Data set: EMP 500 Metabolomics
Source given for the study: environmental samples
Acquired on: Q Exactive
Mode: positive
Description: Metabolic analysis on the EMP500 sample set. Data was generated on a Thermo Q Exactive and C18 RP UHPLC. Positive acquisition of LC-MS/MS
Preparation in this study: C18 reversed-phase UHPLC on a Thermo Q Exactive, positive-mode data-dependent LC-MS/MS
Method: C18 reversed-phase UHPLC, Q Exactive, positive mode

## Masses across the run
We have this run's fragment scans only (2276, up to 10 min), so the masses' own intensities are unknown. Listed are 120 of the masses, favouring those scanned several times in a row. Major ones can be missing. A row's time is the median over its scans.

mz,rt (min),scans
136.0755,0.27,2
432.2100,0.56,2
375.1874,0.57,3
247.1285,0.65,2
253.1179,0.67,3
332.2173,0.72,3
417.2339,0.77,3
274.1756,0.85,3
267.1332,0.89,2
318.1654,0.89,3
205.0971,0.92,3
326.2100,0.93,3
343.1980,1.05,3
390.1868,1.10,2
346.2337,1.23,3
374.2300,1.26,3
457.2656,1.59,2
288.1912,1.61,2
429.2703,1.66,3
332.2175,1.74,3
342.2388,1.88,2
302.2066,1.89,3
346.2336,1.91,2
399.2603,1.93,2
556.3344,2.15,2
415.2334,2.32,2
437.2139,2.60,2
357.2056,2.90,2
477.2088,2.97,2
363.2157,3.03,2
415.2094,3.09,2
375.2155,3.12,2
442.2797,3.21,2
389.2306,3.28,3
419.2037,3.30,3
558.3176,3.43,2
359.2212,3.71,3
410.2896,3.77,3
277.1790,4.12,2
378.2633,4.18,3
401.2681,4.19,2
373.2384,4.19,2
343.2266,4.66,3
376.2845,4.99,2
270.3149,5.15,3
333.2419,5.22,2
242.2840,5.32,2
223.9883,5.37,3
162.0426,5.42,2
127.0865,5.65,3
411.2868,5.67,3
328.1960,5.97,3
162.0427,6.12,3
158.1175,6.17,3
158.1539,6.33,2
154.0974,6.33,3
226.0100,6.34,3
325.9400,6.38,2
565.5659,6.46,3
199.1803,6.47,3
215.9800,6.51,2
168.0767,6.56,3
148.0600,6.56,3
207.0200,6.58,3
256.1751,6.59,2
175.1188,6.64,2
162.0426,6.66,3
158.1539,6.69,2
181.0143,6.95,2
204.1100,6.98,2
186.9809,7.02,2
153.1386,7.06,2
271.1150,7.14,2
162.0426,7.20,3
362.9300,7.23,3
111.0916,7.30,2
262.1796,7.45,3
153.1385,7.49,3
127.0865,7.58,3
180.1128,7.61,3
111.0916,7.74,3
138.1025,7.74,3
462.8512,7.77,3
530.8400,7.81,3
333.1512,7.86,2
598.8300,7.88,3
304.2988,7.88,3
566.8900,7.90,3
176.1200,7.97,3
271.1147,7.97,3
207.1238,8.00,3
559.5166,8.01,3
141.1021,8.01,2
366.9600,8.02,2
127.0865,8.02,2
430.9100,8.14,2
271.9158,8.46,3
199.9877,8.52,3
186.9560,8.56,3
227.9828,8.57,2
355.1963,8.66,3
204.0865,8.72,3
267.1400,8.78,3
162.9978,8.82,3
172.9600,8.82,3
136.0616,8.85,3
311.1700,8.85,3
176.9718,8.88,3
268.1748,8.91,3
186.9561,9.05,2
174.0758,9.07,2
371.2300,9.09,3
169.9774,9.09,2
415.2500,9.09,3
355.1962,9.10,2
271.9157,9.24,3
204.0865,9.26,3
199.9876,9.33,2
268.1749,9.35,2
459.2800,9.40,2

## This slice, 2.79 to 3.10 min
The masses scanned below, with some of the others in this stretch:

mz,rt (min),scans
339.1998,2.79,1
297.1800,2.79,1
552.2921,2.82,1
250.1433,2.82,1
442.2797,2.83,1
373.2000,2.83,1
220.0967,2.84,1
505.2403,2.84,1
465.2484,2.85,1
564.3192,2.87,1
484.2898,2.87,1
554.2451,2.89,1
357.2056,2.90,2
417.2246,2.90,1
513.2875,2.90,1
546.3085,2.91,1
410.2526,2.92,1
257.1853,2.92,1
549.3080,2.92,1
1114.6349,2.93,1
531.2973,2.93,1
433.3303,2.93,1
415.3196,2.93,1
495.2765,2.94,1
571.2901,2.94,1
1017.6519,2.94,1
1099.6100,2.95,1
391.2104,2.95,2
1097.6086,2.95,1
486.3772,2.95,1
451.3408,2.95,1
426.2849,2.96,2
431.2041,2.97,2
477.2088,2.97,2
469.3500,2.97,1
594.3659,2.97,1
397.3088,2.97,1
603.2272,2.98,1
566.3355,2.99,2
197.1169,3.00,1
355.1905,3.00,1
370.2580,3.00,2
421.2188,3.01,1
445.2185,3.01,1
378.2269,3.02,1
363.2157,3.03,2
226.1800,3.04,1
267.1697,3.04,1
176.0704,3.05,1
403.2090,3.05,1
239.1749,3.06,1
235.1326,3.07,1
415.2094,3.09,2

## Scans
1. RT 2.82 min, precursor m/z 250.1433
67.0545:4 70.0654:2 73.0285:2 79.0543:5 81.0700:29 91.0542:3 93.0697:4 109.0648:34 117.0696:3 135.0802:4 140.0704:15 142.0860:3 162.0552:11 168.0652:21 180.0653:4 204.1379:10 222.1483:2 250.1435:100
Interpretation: The ion is C14H20NO3+. (p = 0.99)

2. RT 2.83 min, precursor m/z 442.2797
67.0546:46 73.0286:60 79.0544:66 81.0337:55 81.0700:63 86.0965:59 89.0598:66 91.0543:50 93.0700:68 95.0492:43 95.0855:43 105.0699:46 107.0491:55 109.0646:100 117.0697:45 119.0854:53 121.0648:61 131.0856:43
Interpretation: The ion is C23H40NO7+. (p = 0.94)

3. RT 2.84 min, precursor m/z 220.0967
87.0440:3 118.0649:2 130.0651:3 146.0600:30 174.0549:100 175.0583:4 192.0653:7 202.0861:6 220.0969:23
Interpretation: The ion is C12H14NO3+. (p = 1.00)

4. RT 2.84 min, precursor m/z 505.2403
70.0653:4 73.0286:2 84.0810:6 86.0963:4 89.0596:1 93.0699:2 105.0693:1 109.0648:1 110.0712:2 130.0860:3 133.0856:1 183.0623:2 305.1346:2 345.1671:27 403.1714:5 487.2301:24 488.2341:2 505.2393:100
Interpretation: Losses from the precursor: H2O to 487.2301. Small ions: 130.0860 C6H12NO2+, 86.0963 C5H12N+, 84.0810 C5H10N+, 73.0286 C3H5O2+, 70.0653 C4H8N+. Possible markers: 86.0963 (leucine or isoleucine immonium), 84.0810 (lysine or pipecolate immonium). Tentative formulas, best first: C23H33N6O7+, score 0.22.

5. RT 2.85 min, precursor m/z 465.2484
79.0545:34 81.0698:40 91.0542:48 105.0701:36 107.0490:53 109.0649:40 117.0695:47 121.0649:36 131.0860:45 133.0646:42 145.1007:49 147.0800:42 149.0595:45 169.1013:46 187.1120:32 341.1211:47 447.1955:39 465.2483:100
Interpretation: Small ions: 169.1013 C13H13+, 145.1007 C11H13+, 117.0695 C9H9+, 107.0490 C7H7O+, 91.0542 C7H7+. Possible markers: 91.0542 (benzyl or tropylium). Tentative formulas, best first: C26H33N4O4+, score 0.10.

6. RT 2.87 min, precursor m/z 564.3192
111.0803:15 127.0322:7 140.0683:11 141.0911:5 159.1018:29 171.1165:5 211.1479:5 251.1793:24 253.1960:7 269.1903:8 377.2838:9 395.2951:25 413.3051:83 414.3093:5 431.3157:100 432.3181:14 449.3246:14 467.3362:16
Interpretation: Best ion formula, uncertain: C27H50NO9S+.

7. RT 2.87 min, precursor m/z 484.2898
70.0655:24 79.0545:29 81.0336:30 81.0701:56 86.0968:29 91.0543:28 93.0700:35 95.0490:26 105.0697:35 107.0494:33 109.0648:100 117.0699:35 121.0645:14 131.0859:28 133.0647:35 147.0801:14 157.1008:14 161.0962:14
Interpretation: Best ion formula, uncertain: C25H42NO8+. (p = 0.77)

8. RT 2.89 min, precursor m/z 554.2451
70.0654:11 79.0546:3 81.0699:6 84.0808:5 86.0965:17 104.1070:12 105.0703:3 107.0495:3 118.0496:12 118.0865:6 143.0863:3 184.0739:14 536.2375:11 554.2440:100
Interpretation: Small ions: 118.0496 C4H8NO3+, 104.1070 C5H14NO+, 86.0965 C5H12N+, 81.0699 C6H9+, 70.0654 C4H8N+. Possible markers: 104.1070 (choline), 70.0654 (proline immonium). Tentative formulas, best first: C27H37N3NaO8+, score 0.13.

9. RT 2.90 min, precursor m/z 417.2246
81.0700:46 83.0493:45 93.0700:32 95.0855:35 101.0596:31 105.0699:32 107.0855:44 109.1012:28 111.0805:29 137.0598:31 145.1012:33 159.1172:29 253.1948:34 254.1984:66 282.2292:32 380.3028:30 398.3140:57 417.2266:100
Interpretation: Best ion formula, uncertain: C22H34NaO6+. This ion alone may not settle the call. (p = 0.84)

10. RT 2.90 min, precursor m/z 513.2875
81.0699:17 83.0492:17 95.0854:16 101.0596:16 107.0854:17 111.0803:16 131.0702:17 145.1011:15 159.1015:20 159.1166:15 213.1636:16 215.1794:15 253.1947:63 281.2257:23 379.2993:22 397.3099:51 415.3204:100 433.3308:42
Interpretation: Losses from the precursor: SO3 to 433.3308. [M+H-2H2O]+ of C27H48O9S; a weak lead is 5beta-scymnol sulfate, CC(CCC(O)C(CO)COS(=O)(=O)O)C1CCC2C3C(O)CC4CC(O)CCC4(C)C3CC(O)C12C or something close to it. (p = 0.51). Likely class: Steroids and steroid derivatives.
Possible structures for C27H48O9S [M+H-2H2O]+ (probability):
- 39% 5beta-scymnol sulfate, CC(CCC(O)C(CO)COS(=O)(=O)O)C1CCC2C3C(O)CC4CC(O)CCC4(C)C3CC(O)C12C
- 61% none of these

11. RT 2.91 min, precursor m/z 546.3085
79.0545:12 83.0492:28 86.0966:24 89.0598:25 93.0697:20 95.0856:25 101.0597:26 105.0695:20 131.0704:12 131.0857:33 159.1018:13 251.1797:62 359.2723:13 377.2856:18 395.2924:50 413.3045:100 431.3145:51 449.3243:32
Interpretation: Best ion formula, uncertain: C27H48NO8S+. (p = 0.53)

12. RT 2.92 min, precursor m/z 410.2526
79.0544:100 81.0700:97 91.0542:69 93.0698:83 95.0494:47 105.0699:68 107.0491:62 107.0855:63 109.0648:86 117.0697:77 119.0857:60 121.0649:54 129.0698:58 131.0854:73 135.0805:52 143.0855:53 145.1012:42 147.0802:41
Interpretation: C22H36NO6+; most likely C22H32O6 as [M+NH4]+. No structure assigned. (p = 0.78)

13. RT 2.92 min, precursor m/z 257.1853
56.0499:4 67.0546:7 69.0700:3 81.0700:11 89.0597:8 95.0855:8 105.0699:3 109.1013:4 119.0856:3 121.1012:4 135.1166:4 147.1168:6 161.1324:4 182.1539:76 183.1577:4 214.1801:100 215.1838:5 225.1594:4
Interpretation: C13H25N2O3+; most likely C13H24N2O3 as [M+H]+. No structure assigned. (p = 0.72)

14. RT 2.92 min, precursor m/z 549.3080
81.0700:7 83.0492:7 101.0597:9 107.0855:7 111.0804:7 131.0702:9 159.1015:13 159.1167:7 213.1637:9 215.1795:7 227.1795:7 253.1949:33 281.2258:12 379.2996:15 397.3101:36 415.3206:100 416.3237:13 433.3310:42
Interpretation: Comes out with scan 10, and the two masses fit one molecule, C27H48O9S, as [M+H-2H2O]+ there and [M+H]+ here. The ion is then C27H49O9S+.

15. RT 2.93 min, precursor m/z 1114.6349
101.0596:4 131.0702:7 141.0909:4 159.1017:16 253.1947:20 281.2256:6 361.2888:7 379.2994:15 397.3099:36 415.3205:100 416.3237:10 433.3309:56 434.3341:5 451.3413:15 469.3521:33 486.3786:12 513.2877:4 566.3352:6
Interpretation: Elutes with scan 10, and the two masses fit one molecule, C27H48O9S, as [M+H-2H2O]+ there and [2M+NH4]+ here. The ion is then C54H100NO18S2+.

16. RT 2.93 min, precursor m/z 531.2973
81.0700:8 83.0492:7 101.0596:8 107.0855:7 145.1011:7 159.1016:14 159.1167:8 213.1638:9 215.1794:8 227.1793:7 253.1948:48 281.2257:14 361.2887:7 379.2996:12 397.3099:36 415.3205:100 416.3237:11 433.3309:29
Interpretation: Comes out with scan 10, and together they fit one molecule, C27H48O9S, as [M+H-2H2O]+ there and [M+H-H2O]+ here. The ion is then C27H47O8S+.

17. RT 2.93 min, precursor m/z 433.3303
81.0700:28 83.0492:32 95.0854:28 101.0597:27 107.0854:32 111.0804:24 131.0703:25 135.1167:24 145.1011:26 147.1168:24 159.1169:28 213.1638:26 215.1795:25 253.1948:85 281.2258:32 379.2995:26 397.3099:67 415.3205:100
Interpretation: The ion is C27H45O4+. (p = 1.00) Likely class: Steroids and steroid derivatives.

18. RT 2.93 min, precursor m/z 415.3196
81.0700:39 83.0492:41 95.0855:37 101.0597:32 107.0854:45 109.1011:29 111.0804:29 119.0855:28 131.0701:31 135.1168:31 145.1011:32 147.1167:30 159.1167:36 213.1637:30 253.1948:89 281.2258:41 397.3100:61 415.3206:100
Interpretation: The ion is C27H43O3+. (p = 1.00) Likely class: Steroids and steroid derivatives.

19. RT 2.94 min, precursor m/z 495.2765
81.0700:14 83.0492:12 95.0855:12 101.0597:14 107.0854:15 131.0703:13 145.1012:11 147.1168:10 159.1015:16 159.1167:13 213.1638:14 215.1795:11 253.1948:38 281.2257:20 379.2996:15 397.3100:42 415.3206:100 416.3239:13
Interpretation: C27H43O6S+; most likely C27H46O8S as [M+H-2H2O]+. No structure assigned. (p = 0.77). Likely class: Steroids and steroid derivatives.
Possible structures for C27H46O8S [M+H-2H2O]+ (probability):
- 8% CC(CCC1OCC1COS(=O)(=O)O)C1CCC2C3C(O)CC4CC(O)CCC4(C)C3CC(O)C12C (in silico)
- 3% CC(COS(=O)(=O)O)C(=O)CCC(C)C1CCC2C3C(O)CC4CC(O)CCC4(C)C3CC(O)C12C (in silico)
- 89% none of these

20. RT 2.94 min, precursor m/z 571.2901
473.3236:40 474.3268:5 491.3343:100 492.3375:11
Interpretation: C27H48NaO9S+; most likely C27H48O9S as [M+Na]+. No structure assigned. (p = 0.99) Likely class: Steroids and steroid derivatives.

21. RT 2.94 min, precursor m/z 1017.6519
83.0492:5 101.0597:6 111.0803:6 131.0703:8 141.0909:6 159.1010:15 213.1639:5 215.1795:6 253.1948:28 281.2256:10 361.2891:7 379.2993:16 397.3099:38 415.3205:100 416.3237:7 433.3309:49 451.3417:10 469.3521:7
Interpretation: Small ions: 141.0909 C8H13O2+, 131.0703 C6H11O3+, 111.0803 C7H11O+, 101.0597 C5H9O2+, 83.0492 C5H7O+.

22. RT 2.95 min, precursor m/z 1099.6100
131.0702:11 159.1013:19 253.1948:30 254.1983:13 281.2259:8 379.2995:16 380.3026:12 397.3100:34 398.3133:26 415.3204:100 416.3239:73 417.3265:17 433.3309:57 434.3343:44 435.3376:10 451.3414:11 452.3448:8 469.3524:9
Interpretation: Small ions: 159.1013 C8H15O3+, 131.0702 C6H11O3+.

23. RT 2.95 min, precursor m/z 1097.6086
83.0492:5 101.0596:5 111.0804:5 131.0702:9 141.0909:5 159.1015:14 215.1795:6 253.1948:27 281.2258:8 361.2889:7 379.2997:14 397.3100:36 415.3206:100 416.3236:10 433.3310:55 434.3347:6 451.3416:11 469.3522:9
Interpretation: Appears at about the same time as scan 10, and the two masses fit one molecule, C27H48O9S, as [M+H-2H2O]+ there and [2M+H]+ here. That would make the ion C54H97O18S2+.

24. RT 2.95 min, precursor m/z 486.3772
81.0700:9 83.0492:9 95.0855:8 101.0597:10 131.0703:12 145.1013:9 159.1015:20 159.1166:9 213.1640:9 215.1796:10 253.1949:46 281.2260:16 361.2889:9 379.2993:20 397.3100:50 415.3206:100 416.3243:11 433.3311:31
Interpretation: The ion is C27H52NO6+. (p = 0.99) Likely class: Steroids and steroid derivatives.

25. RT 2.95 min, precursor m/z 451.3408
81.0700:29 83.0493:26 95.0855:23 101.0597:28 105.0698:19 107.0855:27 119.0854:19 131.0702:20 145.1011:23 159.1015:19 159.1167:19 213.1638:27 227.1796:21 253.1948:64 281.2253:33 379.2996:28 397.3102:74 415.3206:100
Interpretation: The ion is C27H47O5+. (p = 0.99). Likely class: Steroids and steroid derivatives.
Possible structures (probability):
- 9% Anhydroscymnol, CC(CCC1OCC1CO)C1CCC2C3C(O)CC4CC(O)CCC4(C)C3CC(O)C12C as [M+H]+
- 3% Scymnol, CC(CCC(O)C(CO)CO)C1CCC2C3C(O)CC4CC(O)CCC4(C)C3CC(O)C12C as [M+H-H2O]+
- 88% none of these

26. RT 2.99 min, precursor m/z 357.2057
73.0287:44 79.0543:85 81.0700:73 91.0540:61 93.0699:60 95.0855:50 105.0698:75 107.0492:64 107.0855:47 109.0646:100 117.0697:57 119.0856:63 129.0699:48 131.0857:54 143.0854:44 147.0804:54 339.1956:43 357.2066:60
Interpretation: Appears at about the same time as scan 12, and together they fit one molecule, C22H32O6, as [M+NH4]+ there and [M+H-2H2O]+ here. The ion is then C22H29O4+.

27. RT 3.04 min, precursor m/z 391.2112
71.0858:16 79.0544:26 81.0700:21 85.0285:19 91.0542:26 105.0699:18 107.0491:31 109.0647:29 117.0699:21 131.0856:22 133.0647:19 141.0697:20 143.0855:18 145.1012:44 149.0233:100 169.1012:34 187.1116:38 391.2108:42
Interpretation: C22H31O6+; most likely C22H30O6 as [M+H]+. No structure assigned. (p = 0.82)

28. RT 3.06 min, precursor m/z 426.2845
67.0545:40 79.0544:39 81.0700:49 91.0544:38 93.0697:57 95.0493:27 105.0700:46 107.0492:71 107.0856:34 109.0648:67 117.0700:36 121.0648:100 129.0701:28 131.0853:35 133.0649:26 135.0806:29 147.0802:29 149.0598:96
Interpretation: The ion is C23H40NO6+. (p = 0.96)

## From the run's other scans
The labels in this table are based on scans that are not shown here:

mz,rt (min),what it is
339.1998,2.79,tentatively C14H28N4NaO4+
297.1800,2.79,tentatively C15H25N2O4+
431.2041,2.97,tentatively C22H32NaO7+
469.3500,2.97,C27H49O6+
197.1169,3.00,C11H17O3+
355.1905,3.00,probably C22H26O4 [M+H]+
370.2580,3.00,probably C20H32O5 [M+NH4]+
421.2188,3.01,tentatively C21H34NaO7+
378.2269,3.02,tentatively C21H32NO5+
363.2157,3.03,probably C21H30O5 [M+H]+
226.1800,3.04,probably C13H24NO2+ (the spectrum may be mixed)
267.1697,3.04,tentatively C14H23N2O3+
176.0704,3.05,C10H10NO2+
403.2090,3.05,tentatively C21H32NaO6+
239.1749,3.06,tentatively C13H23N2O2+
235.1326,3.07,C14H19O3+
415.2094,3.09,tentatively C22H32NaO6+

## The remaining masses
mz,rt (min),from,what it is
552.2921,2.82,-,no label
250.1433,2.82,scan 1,C14H20NO3+
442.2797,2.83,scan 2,C23H40NO7+
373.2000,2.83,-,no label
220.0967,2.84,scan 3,C12H14NO3+
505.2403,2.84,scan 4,no label
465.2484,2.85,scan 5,no label
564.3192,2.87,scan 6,tentatively C27H50NO9S+
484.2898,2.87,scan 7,tentatively C25H42NO8+
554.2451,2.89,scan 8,no label
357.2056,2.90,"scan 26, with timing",probably [M+H-2H2O]+ of the molecule that gives 410.2526 (C22H32O6)
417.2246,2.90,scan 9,tentatively C22H34NaO6+
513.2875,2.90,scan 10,"tentatively 5beta-scymnol sulfate or an isomer, C27H48O9S [M+H-2H2O]+"
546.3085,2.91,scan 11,tentatively C27H48NO8S+
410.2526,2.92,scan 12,probably C22H32O6 [M+NH4]+
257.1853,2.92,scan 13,probably C13H24N2O3 [M+H]+
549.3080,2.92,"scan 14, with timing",probably [M+H]+ of the molecule that gives 513.2875 (tentatively 5beta-scymnol sulfate or an isomer)
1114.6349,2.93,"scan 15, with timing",probably [2M+NH4]+ of the molecule that gives 513.2875 (tentatively 5beta-scymnol sulfate or an isomer)
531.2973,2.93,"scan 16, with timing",probably [M+H-H2O]+ of the molecule that gives 513.2875 (tentatively 5beta-scymnol sulfate or an isomer)
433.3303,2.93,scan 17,C27H45O4+
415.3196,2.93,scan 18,C27H43O3+
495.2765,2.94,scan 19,probably C27H46O8S [M+H-2H2O]+
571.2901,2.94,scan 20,probably C27H48O9S [M+Na]+
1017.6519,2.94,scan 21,no label
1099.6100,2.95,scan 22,no label
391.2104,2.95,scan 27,probably C22H30O6 [M+H]+
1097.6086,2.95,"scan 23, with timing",probably [2M+H]+ of the molecule that gives 513.2875 (tentatively 5beta-scymnol sulfate or an isomer)
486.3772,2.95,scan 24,C27H52NO6+
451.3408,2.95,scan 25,C27H47O5+
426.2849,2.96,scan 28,C23H40NO6+
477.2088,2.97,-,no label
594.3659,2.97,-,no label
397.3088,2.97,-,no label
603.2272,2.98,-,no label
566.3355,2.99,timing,probably [M+NH4]+ of the molecule that gives 571.2901 (C27H48O9S)
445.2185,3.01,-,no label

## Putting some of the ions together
- At 2.90 min, 5 masses probably come from one molecule, tentatively 5beta-scymnol sulfate or an isomer (C27H48O9S): 513.2875 [M+H-2H2O]+, 549.3080 [M+H]+, 531.2973 [M+H-H2O]+, 1097.6086 [2M+H]+ and 1114.6349 [2M+NH4]+.
- At 2.92 min, 2 masses probably come from one molecule, C22H32O6: 410.2526 [M+NH4]+ and 357.2056 [M+H-2H2O]+.
- At 2.94 min, 2 masses probably come from one molecule, C27H48O9S: 571.2901 [M+Na]+ and 566.3355 [M+NH4]+.